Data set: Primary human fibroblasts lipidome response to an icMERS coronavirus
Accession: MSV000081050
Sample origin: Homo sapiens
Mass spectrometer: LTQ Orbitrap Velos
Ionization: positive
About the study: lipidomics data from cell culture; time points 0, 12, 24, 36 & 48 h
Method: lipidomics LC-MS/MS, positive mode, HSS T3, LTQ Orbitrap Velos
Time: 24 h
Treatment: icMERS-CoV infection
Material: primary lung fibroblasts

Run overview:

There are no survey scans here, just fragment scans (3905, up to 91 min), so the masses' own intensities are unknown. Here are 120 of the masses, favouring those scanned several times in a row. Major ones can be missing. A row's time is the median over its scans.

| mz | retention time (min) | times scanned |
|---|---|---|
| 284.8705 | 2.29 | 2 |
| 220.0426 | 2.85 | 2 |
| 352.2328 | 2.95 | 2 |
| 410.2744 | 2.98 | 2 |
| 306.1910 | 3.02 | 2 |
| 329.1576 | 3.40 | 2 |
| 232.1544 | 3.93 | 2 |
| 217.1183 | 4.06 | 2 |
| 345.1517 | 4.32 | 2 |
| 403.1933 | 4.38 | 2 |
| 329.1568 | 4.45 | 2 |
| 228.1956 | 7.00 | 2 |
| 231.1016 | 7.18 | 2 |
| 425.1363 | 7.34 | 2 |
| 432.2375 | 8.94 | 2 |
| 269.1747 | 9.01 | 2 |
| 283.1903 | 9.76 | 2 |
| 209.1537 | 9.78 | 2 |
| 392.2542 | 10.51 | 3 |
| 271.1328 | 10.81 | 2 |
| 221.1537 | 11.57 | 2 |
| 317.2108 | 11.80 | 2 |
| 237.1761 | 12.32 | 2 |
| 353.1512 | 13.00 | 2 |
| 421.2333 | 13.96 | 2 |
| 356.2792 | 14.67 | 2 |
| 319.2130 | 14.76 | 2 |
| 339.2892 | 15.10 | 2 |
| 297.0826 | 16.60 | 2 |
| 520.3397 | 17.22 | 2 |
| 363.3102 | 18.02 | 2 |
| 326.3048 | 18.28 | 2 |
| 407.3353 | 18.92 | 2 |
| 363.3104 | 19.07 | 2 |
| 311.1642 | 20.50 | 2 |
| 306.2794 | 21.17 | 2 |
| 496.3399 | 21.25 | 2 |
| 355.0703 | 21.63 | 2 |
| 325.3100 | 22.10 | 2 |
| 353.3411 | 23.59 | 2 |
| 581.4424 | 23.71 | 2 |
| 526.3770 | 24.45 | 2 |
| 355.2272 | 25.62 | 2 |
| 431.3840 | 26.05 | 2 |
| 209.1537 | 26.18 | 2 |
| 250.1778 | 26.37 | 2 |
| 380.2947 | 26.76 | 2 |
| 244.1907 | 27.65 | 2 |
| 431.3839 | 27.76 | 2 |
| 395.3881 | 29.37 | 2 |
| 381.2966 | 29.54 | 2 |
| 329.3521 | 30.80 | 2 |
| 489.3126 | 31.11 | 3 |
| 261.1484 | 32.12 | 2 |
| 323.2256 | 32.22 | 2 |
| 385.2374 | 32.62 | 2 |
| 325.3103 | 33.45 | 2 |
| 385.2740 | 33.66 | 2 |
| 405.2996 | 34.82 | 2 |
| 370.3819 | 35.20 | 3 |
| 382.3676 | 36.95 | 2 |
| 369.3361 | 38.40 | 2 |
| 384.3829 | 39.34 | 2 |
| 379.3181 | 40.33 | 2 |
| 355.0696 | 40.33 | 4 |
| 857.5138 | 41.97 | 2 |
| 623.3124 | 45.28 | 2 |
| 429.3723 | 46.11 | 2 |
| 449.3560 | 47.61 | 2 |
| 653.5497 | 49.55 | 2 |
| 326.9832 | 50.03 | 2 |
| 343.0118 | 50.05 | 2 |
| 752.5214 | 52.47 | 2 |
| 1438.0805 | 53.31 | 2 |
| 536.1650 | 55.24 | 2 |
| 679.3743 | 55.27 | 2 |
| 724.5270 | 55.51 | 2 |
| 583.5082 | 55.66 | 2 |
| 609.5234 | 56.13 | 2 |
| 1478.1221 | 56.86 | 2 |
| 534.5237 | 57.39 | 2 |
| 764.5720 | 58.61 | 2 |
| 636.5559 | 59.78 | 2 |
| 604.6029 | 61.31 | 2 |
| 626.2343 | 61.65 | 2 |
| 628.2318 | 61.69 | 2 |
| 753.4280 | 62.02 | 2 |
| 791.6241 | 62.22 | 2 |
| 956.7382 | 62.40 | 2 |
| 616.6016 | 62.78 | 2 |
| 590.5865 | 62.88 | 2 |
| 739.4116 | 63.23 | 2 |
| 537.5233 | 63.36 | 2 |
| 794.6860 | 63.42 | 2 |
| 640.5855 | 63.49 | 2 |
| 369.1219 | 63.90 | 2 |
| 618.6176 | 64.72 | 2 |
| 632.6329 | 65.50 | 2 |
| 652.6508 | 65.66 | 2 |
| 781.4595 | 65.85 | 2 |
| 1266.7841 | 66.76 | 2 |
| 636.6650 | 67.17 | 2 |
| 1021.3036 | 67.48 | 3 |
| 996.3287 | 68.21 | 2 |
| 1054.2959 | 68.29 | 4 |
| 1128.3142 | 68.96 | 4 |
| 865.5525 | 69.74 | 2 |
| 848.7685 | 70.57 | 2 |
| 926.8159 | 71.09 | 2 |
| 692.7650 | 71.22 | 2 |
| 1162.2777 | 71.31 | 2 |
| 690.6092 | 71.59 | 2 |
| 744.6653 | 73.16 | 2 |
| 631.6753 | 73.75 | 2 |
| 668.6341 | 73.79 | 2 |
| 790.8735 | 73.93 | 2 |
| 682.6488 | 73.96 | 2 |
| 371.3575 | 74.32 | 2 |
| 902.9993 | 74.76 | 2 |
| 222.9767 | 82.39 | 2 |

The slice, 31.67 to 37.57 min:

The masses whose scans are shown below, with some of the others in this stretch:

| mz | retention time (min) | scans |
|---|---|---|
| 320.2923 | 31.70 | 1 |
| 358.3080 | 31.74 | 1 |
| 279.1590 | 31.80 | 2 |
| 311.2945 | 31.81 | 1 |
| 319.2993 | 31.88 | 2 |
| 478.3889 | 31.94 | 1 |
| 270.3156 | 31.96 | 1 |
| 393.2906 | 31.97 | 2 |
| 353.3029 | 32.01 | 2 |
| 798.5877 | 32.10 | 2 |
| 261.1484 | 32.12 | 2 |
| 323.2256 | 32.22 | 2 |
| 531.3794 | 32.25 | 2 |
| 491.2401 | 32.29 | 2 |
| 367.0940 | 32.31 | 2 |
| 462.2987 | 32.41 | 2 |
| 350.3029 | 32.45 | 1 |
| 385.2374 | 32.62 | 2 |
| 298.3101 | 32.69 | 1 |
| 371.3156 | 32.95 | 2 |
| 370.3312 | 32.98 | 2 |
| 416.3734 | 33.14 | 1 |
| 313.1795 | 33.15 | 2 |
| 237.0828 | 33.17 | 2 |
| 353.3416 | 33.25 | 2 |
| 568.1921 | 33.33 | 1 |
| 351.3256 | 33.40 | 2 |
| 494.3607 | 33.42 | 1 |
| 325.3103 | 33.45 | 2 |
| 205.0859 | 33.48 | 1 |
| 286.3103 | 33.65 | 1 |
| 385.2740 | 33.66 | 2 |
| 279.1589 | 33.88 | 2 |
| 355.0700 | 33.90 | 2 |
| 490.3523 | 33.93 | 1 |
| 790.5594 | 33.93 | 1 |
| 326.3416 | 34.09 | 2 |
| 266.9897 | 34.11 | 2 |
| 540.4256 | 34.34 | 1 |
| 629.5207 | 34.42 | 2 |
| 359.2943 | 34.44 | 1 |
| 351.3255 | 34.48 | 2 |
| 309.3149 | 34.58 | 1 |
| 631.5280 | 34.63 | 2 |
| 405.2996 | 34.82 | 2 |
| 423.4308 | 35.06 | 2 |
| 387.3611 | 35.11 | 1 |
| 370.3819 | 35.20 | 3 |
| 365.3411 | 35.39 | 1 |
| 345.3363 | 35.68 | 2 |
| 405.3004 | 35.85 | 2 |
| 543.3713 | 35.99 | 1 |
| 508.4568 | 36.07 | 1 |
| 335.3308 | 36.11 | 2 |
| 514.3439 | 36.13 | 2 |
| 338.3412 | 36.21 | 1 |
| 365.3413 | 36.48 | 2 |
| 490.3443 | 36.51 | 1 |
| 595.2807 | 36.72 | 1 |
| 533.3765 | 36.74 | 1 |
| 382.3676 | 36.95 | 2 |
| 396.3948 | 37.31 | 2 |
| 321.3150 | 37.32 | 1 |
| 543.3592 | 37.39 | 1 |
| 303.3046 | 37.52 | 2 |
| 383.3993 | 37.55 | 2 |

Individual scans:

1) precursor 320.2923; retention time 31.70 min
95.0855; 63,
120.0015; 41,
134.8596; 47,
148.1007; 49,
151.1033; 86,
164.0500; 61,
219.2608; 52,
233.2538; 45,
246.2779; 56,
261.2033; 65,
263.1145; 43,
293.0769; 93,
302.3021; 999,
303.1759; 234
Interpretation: Tentative composition C19H39NNaO+. Another ion of the same compound would help confirm this. Much of the strong signal is not assigned to this ion.

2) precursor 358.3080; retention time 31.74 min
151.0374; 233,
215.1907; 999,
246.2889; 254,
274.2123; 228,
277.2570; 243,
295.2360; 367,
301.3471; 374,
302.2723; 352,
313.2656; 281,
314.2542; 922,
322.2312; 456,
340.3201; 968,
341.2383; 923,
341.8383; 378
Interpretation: Tentative composition C22H41NNaO+. Another ion of the same compound would help confirm this.

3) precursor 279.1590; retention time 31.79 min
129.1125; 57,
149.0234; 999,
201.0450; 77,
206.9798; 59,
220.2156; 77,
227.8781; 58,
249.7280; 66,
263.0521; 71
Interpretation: Likely formula C16H22O4 ([M+H]+, ion C16H23O4+). Class: Benzene and substituted derivatives.
Peak formulas, by exact mass:
  149.0234 C8H5O3+

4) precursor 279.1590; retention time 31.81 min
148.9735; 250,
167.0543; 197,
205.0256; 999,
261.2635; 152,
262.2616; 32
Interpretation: Composition C16H23O4+; not identified further. A better scan would help confirm this. Much of the strong signal is not assigned to this ion.

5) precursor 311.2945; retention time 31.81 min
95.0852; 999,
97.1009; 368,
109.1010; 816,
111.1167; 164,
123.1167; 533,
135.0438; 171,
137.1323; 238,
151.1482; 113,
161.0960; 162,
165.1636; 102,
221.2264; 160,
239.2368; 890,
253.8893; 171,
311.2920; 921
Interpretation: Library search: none. Candidate ion formulas, none certain: C20H39O2+, score 0.88. The first would be C20H38O2 as [M+H]+. Assuming C20H39O2+: assigned product ions: 239.2368 C16H31O+, 221.2264 C16H29+, 165.1636 C12H21+, 151.1482 C11H19+, 137.1323 C10H17+, 123.1167 C9H15+, 111.1167 C8H15+, 109.1010 C8H13+, 97.1009 C7H13+, 95.0852 C7H11+.

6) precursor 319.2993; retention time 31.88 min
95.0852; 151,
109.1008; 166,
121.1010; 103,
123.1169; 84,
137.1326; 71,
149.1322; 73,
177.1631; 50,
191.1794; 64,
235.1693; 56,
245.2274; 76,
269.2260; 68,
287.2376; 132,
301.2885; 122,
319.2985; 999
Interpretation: Composition C22H39O+; not identified further.
Peak formulas, by exact mass:
  95.0852 C7H11+
  109.1008 C8H13+
  121.1010 C9H13+
  123.1169 C9H15+
  137.1326 C10H17+
  149.1322 C11H17+
  177.1631 C13H21+
  191.1794 C14H23+
  301.2885 C22H37+
  319.2985 precursor

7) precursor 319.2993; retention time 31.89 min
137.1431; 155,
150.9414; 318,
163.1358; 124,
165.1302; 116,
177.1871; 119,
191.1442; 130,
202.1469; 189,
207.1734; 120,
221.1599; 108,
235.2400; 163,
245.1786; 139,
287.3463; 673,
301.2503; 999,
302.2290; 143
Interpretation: Composition C22H39O+; not identified further. A better scan would help confirm this. Much of the strong signal is not assigned to this ion.

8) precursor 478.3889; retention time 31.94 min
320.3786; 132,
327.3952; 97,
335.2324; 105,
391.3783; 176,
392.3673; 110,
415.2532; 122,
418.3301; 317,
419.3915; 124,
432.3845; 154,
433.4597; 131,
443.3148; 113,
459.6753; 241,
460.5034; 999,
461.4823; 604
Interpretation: Tentative composition C29H52NO4+. Much of the strong signal is not assigned to this ion.

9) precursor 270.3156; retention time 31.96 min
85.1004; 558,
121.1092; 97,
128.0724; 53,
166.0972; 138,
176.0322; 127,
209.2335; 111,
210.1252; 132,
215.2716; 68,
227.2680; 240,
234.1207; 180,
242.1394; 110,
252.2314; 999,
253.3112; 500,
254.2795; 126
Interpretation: Composition C18H40N+; not identified further. Much of the strong signal is not assigned to this ion.

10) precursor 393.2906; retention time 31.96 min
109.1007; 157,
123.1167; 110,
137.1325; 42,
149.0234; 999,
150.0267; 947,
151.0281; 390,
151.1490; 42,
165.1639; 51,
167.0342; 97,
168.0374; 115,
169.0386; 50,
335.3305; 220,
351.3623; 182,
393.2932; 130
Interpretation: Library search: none. No formula scored well. By mass alone: 165.1639 C12H21+, 123.1167 C9H15+, 109.1007 C8H13+.

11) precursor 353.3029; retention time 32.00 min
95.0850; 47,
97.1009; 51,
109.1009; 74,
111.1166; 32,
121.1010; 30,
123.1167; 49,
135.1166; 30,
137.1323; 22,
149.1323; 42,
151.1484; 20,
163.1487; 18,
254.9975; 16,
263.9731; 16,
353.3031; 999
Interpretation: Tentative composition C22H41O3+.
Peak formulas, by exact mass:
  95.0850 C7H11+
  97.1009 C7H13+
  109.1009 C8H13+
  111.1166 C8H15+
  121.1010 C9H13+
  123.1167 C9H15+
  135.1166 C10H15+
  137.1323 C10H17+
  149.1323 C11H17+
  151.1484 C11H19+
  163.1487 C12H19+
  353.3031 precursor

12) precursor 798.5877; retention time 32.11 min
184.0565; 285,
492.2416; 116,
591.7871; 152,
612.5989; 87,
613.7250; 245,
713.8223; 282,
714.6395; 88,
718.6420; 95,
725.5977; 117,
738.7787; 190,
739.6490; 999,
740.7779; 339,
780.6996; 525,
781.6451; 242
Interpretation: Tentative composition C48H80NO8+. Another ion of the same compound would help confirm this. Much of the strong signal is not assigned to this ion.

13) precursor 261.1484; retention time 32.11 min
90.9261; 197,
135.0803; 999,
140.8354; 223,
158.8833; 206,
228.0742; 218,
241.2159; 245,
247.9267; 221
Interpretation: Tentative composition C16H21O3+.

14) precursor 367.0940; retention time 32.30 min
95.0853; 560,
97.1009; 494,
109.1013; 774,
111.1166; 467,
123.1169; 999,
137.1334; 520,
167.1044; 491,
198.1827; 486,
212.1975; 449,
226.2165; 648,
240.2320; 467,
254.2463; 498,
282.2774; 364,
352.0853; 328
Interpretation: Tentative composition C19H20KO5+.

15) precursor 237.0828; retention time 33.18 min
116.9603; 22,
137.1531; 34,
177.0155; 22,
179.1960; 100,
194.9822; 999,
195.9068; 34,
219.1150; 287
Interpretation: Reads as inorganic or metal-containing ion. A better scan would help confirm this.

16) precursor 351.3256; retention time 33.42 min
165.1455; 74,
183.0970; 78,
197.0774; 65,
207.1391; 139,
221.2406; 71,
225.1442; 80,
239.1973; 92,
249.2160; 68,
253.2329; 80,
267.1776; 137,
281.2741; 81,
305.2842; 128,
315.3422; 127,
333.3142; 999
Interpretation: Likely formula C23H42O2 ([M+H]+, ion C23H43O2+).
Peak formulas, by exact mass:
  305.2842 C21H37O+
  333.3142 C23H41O+

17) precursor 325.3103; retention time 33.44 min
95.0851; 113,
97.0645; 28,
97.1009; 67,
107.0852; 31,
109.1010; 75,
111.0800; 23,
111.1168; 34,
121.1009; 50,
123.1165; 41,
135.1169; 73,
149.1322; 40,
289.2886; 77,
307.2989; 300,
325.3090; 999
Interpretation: Likely formula C21H40O2 ([M+H]+, ion C21H41O2+).
Peak formulas, by exact mass:
  95.0851 C7H11+
  97.0645 C6H9O+
  97.1009 C7H13+
  107.0852 C8H11+
  109.1010 C8H13+
  111.0800 C7H11O+
  111.1168 C8H15+
  121.1009 C9H13+
  123.1165 C9H15+
  135.1169 C10H15+
  149.1322 C11H17+
  289.2886 C21H37+
  307.2989 C21H39O+
  325.3090 precursor

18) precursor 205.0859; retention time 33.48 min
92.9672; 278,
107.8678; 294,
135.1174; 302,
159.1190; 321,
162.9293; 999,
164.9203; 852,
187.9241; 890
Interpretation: Reads as inorganic or metal-containing ion.

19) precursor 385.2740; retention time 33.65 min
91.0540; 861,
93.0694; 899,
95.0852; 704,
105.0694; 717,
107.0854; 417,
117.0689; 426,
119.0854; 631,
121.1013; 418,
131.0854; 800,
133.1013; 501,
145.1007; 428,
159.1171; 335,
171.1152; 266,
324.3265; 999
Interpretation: Composition C25H37O3+; not identified further.
Peak formulas, by exact mass:
  91.0540 C7H7+
  93.0694 C7H9+
  95.0852 C7H11+
  105.0694 C8H9+
  107.0854 C8H11+
  117.0689 C9H9+
  119.0854 C9H11+
  121.1013 C9H13+
  131.0854 C10H11+
  133.1013 C10H13+
  145.1007 C11H13+
  159.1171 C12H15+

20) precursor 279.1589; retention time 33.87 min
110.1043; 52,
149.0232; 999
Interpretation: Likely formula C16H22O4 ([M+H]+, ion C16H23O4+). A better scan would help confirm this.
Peak formulas, by exact mass:
  149.0232 C8H5O3+

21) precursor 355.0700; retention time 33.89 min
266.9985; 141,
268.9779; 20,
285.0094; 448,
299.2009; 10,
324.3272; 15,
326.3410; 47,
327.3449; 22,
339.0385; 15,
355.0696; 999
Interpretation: Reads as siloxane background ion.

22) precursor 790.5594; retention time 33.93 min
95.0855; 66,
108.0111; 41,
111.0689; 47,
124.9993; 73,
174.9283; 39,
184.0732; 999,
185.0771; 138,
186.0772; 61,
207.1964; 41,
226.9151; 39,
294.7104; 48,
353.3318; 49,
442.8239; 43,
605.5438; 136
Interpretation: Likely formula C42H80NO10P ([M+H]+, ion C42H81NO10P+).
Peak formulas, by exact mass:
  95.0855 C7H11+
  124.9993 C2H6O4P+
  184.0732 C5H15NO4P+

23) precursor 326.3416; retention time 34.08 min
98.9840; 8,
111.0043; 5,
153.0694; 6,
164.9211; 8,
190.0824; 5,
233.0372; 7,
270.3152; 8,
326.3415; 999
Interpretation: Tentative composition C21H44NO+. A better scan would help confirm this.

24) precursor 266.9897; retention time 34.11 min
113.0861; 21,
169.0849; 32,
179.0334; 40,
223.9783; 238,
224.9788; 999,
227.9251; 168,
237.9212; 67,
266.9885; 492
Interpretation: Reads as inorganic or metal-containing ion.

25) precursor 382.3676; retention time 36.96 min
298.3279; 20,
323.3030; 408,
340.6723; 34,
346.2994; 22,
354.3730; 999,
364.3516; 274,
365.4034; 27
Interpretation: Composition C24H48NO2+; not identified further.
Peak formulas, by exact mass:
  354.3730 C23H48NO+

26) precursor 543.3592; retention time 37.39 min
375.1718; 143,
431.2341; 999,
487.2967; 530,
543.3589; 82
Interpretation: Likely formula C33H51O4P ([M+H]+, ion C33H52O4P+).
Ranked candidates for C33H51O4P [M+H]+:
  CCC(C)OP1(=O)Oc2c(cc(C(C)(C)C)cc2C(C)(C)C)Cc2cc(C(C)(C)C)cc(C(C)(C)C)c2O1 (11%)
  none of these (89%)
Peak formulas, by exact mass:
  375.1718 C21H28O4P+
  431.2341 C25H36O4P+
  487.2967 C29H44O4P+
  543.3589 precursor

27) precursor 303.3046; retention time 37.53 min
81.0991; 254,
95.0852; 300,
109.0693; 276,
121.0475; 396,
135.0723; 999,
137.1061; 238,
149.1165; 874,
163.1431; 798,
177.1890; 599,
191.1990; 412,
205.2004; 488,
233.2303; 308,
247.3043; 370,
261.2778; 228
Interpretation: Composition C22H39+; not identified further. A better scan would help confirm this. Much of the strong signal is not assigned to this ion.

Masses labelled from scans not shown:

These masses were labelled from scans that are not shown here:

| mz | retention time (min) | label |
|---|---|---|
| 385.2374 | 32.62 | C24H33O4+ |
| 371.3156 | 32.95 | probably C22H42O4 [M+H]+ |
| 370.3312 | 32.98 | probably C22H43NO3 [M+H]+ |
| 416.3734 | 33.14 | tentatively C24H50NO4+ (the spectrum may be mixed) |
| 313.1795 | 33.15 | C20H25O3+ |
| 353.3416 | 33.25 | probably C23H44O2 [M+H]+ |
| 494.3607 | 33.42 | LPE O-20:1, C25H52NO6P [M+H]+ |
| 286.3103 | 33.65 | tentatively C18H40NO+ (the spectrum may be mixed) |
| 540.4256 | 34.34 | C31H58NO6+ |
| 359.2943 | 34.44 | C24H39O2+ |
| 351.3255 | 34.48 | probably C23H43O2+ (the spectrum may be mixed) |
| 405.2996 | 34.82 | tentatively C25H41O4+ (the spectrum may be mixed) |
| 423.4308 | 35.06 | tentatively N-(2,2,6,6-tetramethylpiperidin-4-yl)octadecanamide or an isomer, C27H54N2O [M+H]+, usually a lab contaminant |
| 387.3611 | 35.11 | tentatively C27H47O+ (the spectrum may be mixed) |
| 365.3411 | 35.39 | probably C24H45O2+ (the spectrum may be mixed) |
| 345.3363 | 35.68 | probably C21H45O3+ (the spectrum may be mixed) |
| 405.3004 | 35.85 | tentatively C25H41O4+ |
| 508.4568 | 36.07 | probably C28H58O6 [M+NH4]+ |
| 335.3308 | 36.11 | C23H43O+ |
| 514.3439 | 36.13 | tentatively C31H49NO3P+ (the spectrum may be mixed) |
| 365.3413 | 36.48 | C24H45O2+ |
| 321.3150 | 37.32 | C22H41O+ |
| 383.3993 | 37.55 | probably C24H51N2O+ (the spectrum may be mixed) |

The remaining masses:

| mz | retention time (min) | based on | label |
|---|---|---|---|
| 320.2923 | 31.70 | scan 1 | tentatively C19H39NNaO+ (the spectrum may be mixed) |
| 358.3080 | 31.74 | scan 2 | tentatively C22H41NNaO+ |
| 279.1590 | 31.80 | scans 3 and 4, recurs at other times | probably C16H22O4 [M+H]+ (perhaps background, or a peak's tail) |
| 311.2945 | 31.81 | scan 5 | unlabelled |
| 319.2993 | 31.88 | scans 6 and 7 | C22H39O+ |
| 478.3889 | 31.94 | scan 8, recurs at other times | tentatively C29H52NO4+ (the spectrum may be mixed) (perhaps background, or a peak's tail) |
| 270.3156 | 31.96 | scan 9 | probably C18H40N+ (the spectrum may be mixed) |
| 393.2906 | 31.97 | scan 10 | unlabelled |
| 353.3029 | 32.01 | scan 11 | tentatively C22H41O3+ |
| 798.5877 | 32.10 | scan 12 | tentatively C48H80NO8+ (the spectrum may be mixed) |
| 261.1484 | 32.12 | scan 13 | tentatively C16H21O3+ |
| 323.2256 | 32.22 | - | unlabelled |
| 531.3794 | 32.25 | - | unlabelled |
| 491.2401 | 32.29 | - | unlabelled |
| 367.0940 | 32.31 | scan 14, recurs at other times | tentatively C19H20KO5+ (perhaps background, or a peak's tail) |
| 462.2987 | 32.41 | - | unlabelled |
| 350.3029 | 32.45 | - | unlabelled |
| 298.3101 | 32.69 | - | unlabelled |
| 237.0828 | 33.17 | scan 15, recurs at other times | probably an inorganic or metal-containing ion (perhaps background, or a peak's tail) |
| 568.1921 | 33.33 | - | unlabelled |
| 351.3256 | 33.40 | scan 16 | probably C23H42O2 [M+H]+ |
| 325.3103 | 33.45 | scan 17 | probably C21H40O2 [M+H]+ |
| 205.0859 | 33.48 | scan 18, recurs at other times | probably an inorganic or metal-containing ion (perhaps background, or a peak's tail) |
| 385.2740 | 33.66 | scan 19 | C25H37O3+ |
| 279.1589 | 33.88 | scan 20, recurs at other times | probably C16H22O4 [M+H]+ (perhaps background, or a peak's tail) |
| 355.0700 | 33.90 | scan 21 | probably a siloxane background ion |
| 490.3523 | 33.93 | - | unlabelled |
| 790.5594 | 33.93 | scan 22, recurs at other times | probably C42H80NO10P [M+H]+ (perhaps background, or a peak's tail) |
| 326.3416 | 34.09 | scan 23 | tentatively C21H44NO+ |
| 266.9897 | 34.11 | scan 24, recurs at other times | probably an inorganic or metal-containing ion (perhaps background, or a peak's tail) |
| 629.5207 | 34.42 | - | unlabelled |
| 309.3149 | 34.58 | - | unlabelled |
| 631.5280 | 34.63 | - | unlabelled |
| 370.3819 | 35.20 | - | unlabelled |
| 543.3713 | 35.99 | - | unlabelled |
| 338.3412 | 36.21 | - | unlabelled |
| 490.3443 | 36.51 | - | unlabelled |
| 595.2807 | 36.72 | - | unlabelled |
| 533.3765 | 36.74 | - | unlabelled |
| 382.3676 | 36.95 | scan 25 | C24H48NO2+ |
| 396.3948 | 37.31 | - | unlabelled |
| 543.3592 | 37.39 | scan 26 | probably C33H51O4P [M+H]+ |
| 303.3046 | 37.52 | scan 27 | probably C22H39+ (the spectrum may be mixed) |